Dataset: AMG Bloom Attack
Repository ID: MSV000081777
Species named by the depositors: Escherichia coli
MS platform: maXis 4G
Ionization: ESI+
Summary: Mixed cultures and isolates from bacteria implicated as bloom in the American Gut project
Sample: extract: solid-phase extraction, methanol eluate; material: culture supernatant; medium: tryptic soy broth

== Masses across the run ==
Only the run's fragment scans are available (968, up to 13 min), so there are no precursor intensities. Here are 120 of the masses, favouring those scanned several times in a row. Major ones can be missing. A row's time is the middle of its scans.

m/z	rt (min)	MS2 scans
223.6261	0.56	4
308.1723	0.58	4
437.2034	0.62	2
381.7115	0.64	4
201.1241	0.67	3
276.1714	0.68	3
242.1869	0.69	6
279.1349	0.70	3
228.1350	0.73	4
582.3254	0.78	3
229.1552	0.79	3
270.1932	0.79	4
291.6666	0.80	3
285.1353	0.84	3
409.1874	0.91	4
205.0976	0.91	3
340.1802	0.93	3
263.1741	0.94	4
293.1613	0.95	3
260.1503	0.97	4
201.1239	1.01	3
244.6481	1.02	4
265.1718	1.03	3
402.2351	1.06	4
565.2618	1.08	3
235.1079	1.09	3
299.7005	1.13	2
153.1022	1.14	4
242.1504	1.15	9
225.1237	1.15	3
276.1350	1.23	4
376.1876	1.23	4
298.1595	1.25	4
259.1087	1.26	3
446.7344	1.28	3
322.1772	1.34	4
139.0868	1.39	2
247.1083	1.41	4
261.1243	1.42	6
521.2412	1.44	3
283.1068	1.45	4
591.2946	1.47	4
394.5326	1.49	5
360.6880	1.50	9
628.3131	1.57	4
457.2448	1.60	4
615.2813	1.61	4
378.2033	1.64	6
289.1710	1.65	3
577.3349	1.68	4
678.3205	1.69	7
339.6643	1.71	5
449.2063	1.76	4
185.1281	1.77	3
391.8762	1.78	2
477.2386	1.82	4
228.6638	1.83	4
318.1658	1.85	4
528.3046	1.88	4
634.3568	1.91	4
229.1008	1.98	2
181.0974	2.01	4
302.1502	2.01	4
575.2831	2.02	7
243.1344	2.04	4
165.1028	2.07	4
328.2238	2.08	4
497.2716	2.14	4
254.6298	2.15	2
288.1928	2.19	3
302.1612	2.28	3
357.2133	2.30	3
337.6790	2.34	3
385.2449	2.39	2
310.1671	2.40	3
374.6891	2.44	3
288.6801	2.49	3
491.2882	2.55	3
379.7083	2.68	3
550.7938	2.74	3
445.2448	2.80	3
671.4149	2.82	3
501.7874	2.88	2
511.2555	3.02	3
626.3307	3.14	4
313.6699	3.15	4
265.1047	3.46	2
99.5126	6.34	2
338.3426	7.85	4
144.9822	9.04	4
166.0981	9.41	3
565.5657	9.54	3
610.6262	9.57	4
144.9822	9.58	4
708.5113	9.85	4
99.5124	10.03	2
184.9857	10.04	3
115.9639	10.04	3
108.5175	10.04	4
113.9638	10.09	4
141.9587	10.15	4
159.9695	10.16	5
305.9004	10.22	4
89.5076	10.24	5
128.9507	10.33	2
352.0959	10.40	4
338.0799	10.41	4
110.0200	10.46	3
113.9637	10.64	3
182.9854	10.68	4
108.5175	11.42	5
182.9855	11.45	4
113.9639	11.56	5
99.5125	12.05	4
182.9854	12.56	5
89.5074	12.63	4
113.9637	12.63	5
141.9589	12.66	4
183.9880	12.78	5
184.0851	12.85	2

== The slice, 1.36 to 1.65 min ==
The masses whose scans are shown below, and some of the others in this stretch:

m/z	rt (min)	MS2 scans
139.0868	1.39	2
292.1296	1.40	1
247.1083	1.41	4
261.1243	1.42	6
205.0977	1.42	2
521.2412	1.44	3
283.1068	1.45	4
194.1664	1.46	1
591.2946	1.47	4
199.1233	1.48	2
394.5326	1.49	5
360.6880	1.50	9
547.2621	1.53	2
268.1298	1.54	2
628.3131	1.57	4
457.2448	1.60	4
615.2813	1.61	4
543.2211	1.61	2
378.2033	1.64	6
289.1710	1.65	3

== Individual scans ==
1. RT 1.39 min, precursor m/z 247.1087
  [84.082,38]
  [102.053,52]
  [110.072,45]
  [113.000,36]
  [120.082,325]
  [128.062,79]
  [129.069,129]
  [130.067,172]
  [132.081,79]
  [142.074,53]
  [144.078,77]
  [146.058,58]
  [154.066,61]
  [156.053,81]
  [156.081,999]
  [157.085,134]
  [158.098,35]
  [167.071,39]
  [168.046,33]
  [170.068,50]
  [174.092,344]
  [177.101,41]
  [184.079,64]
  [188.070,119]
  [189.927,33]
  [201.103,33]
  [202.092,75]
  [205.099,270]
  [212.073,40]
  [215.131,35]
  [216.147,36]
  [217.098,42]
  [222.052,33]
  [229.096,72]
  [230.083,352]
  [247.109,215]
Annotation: C13H15N2O3+; most likely C13H14N2O3 as [M+H]+. No structure assigned.
Possible structures for C13H14N2O3 [M+H]+ (probability): 0.50 O=C(O)C1Cc2c([nH]c3ccccc23)C(CO)N1 | 0.04 O=C(O)C1Cc2c([nH]c3ccccc23)CN1CO | 0.03 N-Acetyltryptophan, CC(=O)NC(Cc1c[nH]c2ccccc12)C(=O)O | 0.43 something else
Fragment ions: 102.053 C4H8NO2+ (C9H7NO lost) | 120.082 C8H10N+ (C5H5NO3 lost) | 129.069 C10H9+ (C3H6N2O3 lost) | 132.081 C9H10N+ (C4H5NO3 lost) | 146.058 C9H8NO+ (C4H7NO2 lost) | 154.066 C11H8N+ (C2H7NO3 lost) | 156.081 C11H10N+ (C2H5NO3 lost) | 174.092 C11H12NO+ (C2H3NO2 lost) | 177.101 C10H13N2O+ (C3H2O2 lost) | 188.070 C11H10NO2+ (C2H5NO lost) | 217.098 C12H13N2O2+ (CH2O lost) | 229.096 C13H13N2O2+ (H2O lost) | 230.083 C13H12NO3+ (NH3 lost) | 247.109 precursor

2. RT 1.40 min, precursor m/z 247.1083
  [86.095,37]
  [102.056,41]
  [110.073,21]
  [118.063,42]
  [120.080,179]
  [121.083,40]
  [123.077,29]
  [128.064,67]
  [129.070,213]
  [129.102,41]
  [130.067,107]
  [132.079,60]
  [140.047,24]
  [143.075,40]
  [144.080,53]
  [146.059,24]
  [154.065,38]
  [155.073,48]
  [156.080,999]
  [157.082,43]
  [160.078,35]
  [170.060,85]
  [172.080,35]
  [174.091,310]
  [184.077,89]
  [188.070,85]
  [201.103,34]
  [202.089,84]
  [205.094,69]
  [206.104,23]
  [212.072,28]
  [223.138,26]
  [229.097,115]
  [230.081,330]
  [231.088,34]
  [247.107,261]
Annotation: C13H15N2O3+; most likely C13H14N2O3 as [M+H]+. No structure assigned.
Possible structures for C13H14N2O3 [M+H]+ (probability): 0.43 O=C(O)C1Cc2c([nH]c3ccccc23)C(CO)N1 | 0.04 2-amino-5-(1H-indol-3-yl)-4-oxopentanoic acid, NC(CC(=O)Cc1c[nH]c2ccccc12)C(=O)O | 0.53 something else
Fragment ions: 102.056 C4H8NO2+ (C9H7NO lost) | 118.063 C8H8N+ (C5H7NO3 lost) | 120.080 C8H10N+ (C5H5NO3 lost) | 129.070 C10H9+ (C3H6N2O3 lost) | 132.079 C9H10N+ (C4H5NO3 lost) | 144.080 C10H10N+ (C3H5NO3 lost) | 156.080 C11H10N+ (C2H5NO3 lost) | 170.060 C11H8NO+ (C2H7NO2 lost) | 174.091 C11H12NO+ (C2H3NO2 lost) | 188.070 C11H10NO2+ (C2H5NO lost) | 229.097 C13H13N2O2+ (H2O lost) | 230.081 C13H12NO3+ (NH3 lost) | 247.107 precursor

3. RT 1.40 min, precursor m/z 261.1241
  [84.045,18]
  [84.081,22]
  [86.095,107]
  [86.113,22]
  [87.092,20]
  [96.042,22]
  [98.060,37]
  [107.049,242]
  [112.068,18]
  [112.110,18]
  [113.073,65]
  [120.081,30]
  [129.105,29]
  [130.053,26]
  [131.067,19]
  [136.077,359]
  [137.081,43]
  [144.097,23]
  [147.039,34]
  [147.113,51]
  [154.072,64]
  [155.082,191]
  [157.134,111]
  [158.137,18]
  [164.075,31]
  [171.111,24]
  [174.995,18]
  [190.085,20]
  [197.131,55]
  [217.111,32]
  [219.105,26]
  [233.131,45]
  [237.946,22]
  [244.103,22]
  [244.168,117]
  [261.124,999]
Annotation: The ion is C14H17N2O3+. Possibly formed in the source.
Fragment ions: 84.045 C4H6NO+ (C10H11NO2 lost) | 84.081 C5H10N+ (C9H7NO3 lost) | 86.095 C5H12N+ (C9H5NO3 lost) | 87.092 C4H11N2+ (C10H6O3 lost) | 98.060 C5H8NO+ (C9H9NO2 lost) | 107.049 C7H7O+ (C7H10N2O2 lost) | 120.081 C8H10N+ (C6H7NO3 lost) | 136.077 C8H10NO+ (C6H7NO2 lost) | 155.082 C7H11N2O2+ (C7H6O lost) | 190.085 C11H12NO2+ (C3H5NO lost) | 261.124 precursor

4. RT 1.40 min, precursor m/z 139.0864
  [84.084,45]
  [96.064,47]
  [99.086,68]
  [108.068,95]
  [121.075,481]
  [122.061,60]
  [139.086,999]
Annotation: C7H11N2O+; most likely C7H10N2O as [M+H]+. No structure assigned.
Fragment ions: 121.075 C7H9N2+ (H2O lost) | 122.061 C7H8NO+ (NH3 lost) | 139.086 precursor

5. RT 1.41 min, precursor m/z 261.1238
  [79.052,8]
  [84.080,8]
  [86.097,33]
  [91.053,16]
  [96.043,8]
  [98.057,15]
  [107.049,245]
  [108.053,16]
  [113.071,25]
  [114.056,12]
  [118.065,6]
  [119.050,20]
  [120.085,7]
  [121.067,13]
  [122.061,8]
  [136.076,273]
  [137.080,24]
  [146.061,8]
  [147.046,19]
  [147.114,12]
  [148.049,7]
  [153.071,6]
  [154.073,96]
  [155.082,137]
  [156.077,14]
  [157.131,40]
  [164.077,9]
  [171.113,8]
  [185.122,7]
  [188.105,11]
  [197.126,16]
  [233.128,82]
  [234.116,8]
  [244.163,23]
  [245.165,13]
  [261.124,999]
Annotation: Level 3: C14H16N2O3 | [M+H]+ | cyclo(tyrosyl-prolyl) or isomer | O=C1C(Cc2ccc(O)cc2)N=C(O)C2CCCN12.
Fragment ions: 91.053 C7H7+ (C7H10N2O3 lost) | 107.049 C7H7O+ (C7H10N2O2 lost) | 113.071 C5H9N2O+ (C9H8O2 lost) | 114.056 C5H8NO2+ (C9H9NO lost) | 118.065 C8H8N+ (C6H9NO3 lost) | 119.050 C8H7O+ (C6H10N2O2 lost) | 136.076 C8H10NO+ (C6H7NO2 lost) | 155.082 C7H11N2O2+ (C7H6O lost) | 188.105 C12H14NO+ (C2H3NO2 lost) | 233.128 C13H17N2O2+ (CO lost) | 261.124 precursor

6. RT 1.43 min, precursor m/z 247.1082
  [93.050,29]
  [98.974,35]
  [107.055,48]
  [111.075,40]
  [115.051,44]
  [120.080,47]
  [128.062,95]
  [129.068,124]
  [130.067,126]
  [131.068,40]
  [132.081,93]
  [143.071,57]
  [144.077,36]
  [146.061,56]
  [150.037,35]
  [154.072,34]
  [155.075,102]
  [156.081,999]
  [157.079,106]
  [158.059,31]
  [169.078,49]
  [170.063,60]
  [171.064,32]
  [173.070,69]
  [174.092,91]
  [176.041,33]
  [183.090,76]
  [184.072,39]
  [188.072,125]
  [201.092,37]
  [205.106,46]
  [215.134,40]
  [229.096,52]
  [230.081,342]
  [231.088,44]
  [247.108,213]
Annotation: C13H15N2O3+; most likely C13H14N2O3 as [M+H]+. No structure assigned.
Possible structures for C13H14N2O3 [M+H]+ (probability): 0.43 O=C(O)C1Cc2c([nH]c3ccccc23)C(CO)N1 | 0.04 2-amino-5-(1H-indol-3-yl)-4-oxopentanoic acid, NC(CC(=O)Cc1c[nH]c2ccccc12)C(=O)O | 0.53 something else
Fragment ions: 115.051 C4H7N2O2+ (C9H8O lost) | 120.080 C8H10N+ (C5H5NO3 lost) | 129.068 C10H9+ (C3H6N2O3 lost) | 132.081 C9H10N+ (C4H5NO3 lost) | 143.071 C7H11O3+ (C6H4N2 lost) | 146.061 C9H8NO+ (C4H7NO2 lost) | 156.081 C11H10N+ (C2H5NO3 lost) | 173.070 C10H9N2O+ (C3H6O2 lost) | 174.092 C11H12NO+ (C2H3NO2 lost) | 183.090 C12H11N2+ (CH2O2 + H2O lost) | 188.072 C11H10NO2+ (C2H5NO lost) | 229.096 C13H13N2O2+ (H2O lost) | 230.081 C13H12NO3+ (NH3 lost) | 247.108 precursor

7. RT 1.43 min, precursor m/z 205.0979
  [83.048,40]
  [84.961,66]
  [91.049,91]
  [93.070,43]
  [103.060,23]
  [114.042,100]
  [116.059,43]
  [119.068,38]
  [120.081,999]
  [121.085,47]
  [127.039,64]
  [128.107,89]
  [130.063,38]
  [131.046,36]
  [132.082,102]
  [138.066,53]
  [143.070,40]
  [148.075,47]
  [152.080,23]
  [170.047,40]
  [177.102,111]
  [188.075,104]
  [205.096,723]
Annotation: The ion is C11H13N2O2+.
Fragment ions: 91.049 C2H7N2O2+ (C9H6 lost) | 93.070 C7H9+ (C4H4N2O2 lost) | 120.081 C8H10N+ (C3H3NO2 lost) | 132.082 C9H10N+ (C2H3NO2 lost) | 148.075 C9H10NO+ (C2H3NO lost) | 177.102 C10H13N2O+ (CO lost) | 205.096 precursor

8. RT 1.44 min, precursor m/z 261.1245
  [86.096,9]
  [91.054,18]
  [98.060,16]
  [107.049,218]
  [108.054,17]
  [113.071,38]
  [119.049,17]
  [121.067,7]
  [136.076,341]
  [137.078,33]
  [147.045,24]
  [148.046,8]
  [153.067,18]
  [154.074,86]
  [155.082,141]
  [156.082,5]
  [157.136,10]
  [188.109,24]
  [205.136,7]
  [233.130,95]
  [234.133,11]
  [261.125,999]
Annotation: Level 3: C14H16N2O3 | [M+H]+ | cyclo(tyrosyl-prolyl) or isomer | O=C1C(Cc2ccc(O)cc2)N=C(O)C2CCCN12.
Fragment ions: 91.054 C7H7+ (C7H10N2O3 lost) | 98.060 C5H8NO+ (C9H9NO2 lost) | 107.049 C7H7O+ (C7H10N2O2 lost) | 113.071 C5H9N2O+ (C9H8O2 lost) | 119.049 C8H7O+ (C6H10N2O2 lost) | 136.076 C8H10NO+ (C6H7NO2 lost) | 147.045 C9H7O2+ (C5H10N2O lost) | 155.082 C7H11N2O2+ (C7H6O lost) | 233.130 C13H17N2O2+ (CO lost) | 261.125 precursor

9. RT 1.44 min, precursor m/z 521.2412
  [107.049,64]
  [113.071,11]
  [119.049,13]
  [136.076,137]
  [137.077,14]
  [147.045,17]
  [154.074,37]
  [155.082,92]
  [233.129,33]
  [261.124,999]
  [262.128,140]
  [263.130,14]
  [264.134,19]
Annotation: Elutes with scan 5, and the two masses fit one molecule, C14H16N2O3, as [M+H]+ there and [2M+H]+ here. So this ion is probably C28H33N4O6+.
Fragment ions: 107.049 C7H7O+ | 136.076 C8H10NO+ | 155.082 C7H11N2O2+

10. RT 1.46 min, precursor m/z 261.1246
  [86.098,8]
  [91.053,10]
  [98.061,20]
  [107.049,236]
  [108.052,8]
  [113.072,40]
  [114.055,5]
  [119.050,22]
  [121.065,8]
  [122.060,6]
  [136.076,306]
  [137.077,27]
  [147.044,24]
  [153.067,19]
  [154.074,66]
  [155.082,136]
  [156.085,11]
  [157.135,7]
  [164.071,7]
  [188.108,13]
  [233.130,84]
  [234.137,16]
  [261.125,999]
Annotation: [M+H]+ of cyclo(tyrosyl-prolyl) (C14H16N2O3); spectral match. C1(=O)C(Cc2ccc(O)cc2)N=C(O)C2CCCN12.
Fragment ions: 91.053 C7H7+ benzyl/tropylium | 98.061 C5H8NO+ (C9H9NO2 lost) | 107.049 C7H7O+ hydroxybenzyl | 113.072 C5H9N2O+ (C9H8O2 lost) | 114.055 C5H8NO2+ (C9H9NO lost) | 119.050 C8H7O+ (C6H10N2O2 lost) | 136.076 C8H10NO+ tyrosine immonium | 147.044 C9H7O2+ (C5H10N2O lost) | 153.067 C7H9N2O2+ from *C1N=C(O)C2CCCN2C1=O | 155.082 C7H11N2O2+ from *C1N=C(O)C2CCCN2C1=O | 188.108 C12H14NO+ (C2H3NO2 lost) | 233.130 C13H17N2O2+ (CO lost) | 261.125 precursor

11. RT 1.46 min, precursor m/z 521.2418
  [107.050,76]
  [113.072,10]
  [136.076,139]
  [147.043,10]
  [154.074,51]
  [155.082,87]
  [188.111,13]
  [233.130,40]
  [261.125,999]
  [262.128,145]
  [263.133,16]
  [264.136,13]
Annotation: Appears at about the same time as scan 10, and the two masses fit one molecule, C14H16N2O3, as [M+H]+ there and [2M+H]+ here. The ion is then C28H33N4O6+.
Fragment ions: 107.050 C7H7O+ | 136.076 C8H10NO+ | 155.082 C7H11N2O2+

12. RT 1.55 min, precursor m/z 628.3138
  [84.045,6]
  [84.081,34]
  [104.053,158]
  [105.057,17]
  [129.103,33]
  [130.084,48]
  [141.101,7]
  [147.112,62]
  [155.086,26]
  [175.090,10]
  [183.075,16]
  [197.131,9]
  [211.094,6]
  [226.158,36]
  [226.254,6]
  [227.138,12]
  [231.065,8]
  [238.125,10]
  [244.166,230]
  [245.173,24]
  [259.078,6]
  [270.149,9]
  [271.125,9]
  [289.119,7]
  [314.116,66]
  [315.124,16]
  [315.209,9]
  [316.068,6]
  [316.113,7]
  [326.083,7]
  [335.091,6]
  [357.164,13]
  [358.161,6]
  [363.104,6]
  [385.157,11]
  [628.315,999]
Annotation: C27H46N7O8S+; most likely C27H45N7O8S as [M+H]+. No structure assigned.
Possible structures for C27H45N7O8S [M+H]+ (probability): 0.20 CSCCC(NC(=O)C(C)NC(=O)C1CCC(=O)N1)C(=O)NC(C)C(=O)N1CCCC1C(=O)NC(CCCCN)C(=O)O (in silico) | 0.80 something else
Fragment ions: 84.081 C5H10N+ | 104.053 C4H10NS+ | 129.103 C6H13N2O+ | 147.112 C6H15N2O2+ | 155.086 C12H11+ | 175.090 C7H15N2OS+ | 183.075 C8H11N2O3+ | 226.158 C16H20N+ | 227.138 C11H19N2O3+ | 244.166 C11H22N3O3+ | 385.157 C17H25N2O8+ | 628.315 precursor

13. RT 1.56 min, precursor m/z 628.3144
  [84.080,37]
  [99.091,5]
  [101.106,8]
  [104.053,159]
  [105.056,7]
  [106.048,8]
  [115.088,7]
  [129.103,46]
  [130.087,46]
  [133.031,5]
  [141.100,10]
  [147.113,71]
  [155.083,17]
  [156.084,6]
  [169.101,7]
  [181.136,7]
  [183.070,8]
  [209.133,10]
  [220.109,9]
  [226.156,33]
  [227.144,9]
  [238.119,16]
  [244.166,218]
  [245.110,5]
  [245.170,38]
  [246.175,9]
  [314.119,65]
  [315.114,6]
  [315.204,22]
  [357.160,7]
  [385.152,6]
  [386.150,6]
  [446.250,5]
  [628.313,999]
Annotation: C27H46N7O8S+; most likely C27H45N7O8S as [M+H]+. No structure assigned.
Possible structures for C27H45N7O8S [M+H]+ (probability): 0.20 CSCCC(NC(=O)C(C)NC(=O)C1CCC(=O)N1)C(=O)NC(C)C(=O)N1CCCC1C(=O)NC(CCCCN)C(=O)O (in silico) | 0.80 something else
Fragment ions: 84.080 C5H10N+ | 104.053 C4H10NS+ | 129.103 C6H13N2O+ | 130.087 C6H12NO2+ | 147.113 C6H15N2O2+ | 244.166 C11H22N3O3+ | 628.313 precursor

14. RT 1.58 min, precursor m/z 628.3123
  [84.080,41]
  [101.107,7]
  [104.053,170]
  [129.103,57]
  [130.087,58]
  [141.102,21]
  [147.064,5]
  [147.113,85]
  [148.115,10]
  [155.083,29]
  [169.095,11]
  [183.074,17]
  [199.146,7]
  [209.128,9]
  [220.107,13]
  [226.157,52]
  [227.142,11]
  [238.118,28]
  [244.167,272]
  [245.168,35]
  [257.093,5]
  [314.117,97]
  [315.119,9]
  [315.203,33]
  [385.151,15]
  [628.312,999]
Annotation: C27H46N7O8S+; most likely C27H45N7O8S as [M+H]+. No structure assigned.
Possible structures for C27H45N7O8S [M+H]+ (probability): 0.20 CSCCC(NC(=O)C(C)NC(=O)C1CCC(=O)N1)C(=O)NC(C)C(=O)N1CCCC1C(=O)NC(CCCCN)C(=O)O (in silico) | 0.80 something else
Fragment ions: 84.080 C5H10N+ | 104.053 C4H10NS+ | 129.103 C6H13N2O+ | 130.087 C6H12NO2+ | 141.102 C7H13N2O+ | 147.113 C6H15N2O2+ | 155.083 C7H11N2O2+ | 220.107 C11H14N3O2+ | 226.157 C16H20N+ | 227.142 C16H19O+ | 238.118 C11H16N3O3+ | 628.312 precursor

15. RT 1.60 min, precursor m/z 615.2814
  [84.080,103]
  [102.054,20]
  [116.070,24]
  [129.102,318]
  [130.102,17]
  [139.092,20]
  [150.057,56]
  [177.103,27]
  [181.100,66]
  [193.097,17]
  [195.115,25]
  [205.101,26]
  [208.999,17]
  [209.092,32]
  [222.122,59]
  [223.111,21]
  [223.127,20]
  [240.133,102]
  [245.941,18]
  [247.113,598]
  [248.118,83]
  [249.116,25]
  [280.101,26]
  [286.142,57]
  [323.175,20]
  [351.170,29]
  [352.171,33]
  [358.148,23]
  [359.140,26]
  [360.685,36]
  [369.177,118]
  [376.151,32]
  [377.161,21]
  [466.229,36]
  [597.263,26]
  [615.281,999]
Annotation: C26H43N6O9S+; most likely C26H42N6O9S as [M+H]+. No structure assigned.
Possible structures for C26H42N6O9S [M+H]+ (probability): 0.23 CSCCC(NC(=O)C1CCCN1C(=O)C(CCC(=O)O)NC(=O)C(CCCCN)NC(=O)C1CCC(=O)N1)C(=O)O (in silico) | 0.77 something else
Fragment ions: 84.080 C5H10N+ | 129.102 C6H13N2O+ | 150.057 C5H12NO2S+ | 209.092 C10H13N2O3+ | 240.133 C11H18N3O3+ | 597.263 C26H41N6O8S+ (H2O lost) | 615.281 precursor

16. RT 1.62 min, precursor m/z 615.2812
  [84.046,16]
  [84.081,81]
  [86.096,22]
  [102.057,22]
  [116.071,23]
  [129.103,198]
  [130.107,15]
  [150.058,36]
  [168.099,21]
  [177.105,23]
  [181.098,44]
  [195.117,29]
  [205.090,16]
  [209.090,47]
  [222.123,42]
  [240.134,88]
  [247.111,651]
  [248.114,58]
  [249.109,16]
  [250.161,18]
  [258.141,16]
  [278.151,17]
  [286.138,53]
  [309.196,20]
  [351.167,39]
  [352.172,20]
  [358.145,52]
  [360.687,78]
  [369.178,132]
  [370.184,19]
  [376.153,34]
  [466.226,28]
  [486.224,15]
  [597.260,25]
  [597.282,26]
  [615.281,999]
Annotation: C26H43N6O9S+; most likely C26H42N6O9S as [M+H]+. No structure assigned.
Possible structures for C26H42N6O9S [M+H]+ (probability): 0.23 CSCCC(NC(=O)C1CCCN1C(=O)C(CCC(=O)O)NC(=O)C(CCCCN)NC(=O)C1CCC(=O)N1)C(=O)O (in silico) | 0.77 something else
Fragment ions: 84.081 C5H10N+ | 129.103 C6H13N2O+ | 150.058 C5H12NO2S+ | 222.123 C11H16N3O2+ | 240.134 C11H18N3O3+ | 615.281 precursor

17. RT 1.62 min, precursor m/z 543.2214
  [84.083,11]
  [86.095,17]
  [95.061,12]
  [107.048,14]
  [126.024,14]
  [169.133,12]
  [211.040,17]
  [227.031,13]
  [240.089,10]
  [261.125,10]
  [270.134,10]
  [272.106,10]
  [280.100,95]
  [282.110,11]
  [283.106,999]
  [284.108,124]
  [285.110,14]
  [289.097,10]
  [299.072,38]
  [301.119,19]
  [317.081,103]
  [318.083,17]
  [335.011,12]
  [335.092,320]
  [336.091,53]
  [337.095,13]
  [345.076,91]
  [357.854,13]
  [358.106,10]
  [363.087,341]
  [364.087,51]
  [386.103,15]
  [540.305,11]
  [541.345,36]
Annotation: The ion is C28H32N4NaO6+. Likely class: Carboxylic acids and derivatives.
Fragment ions: 364.087 C17H15N3NaO5+ (C11H17NO lost)

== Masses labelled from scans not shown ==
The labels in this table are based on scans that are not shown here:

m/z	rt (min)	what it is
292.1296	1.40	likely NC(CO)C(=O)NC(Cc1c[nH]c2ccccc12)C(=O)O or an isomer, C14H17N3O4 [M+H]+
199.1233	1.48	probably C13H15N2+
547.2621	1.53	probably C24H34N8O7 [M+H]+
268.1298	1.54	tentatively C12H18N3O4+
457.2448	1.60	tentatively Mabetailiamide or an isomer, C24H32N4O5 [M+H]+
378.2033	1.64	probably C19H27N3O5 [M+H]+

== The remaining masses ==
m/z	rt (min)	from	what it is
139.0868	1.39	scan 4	probably C7H10N2O [M+H]+
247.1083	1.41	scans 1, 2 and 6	probably C13H14N2O3 [M+H]+
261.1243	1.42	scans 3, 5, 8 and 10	putatively cyclo(tyrosyl-prolyl), C14H16N2O3 [M+H]+
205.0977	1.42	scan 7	C11H13N2O2+
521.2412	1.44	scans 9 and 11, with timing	probably [2M+H]+ of the molecule that gives 261.1243 (putatively cyclo(tyrosyl-prolyl))
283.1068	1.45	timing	probably [M+Na]+ of the molecule that gives 261.1243 (putatively cyclo(tyrosyl-prolyl))
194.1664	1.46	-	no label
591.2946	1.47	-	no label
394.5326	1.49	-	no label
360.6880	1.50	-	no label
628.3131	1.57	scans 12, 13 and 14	probably C27H45N7O8S [M+H]+
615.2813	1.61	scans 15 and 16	probably C26H42N6O9S [M+H]+
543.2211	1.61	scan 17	C28H32N4NaO6+
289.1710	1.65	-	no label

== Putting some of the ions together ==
- At 1.42 min, 3 masses probably come from one molecule, putatively cyclo(tyrosyl-prolyl) (C14H16N2O3): 261.1243 [M+H]+, 283.1068 [M+Na]+ and 521.2412 [2M+H]+.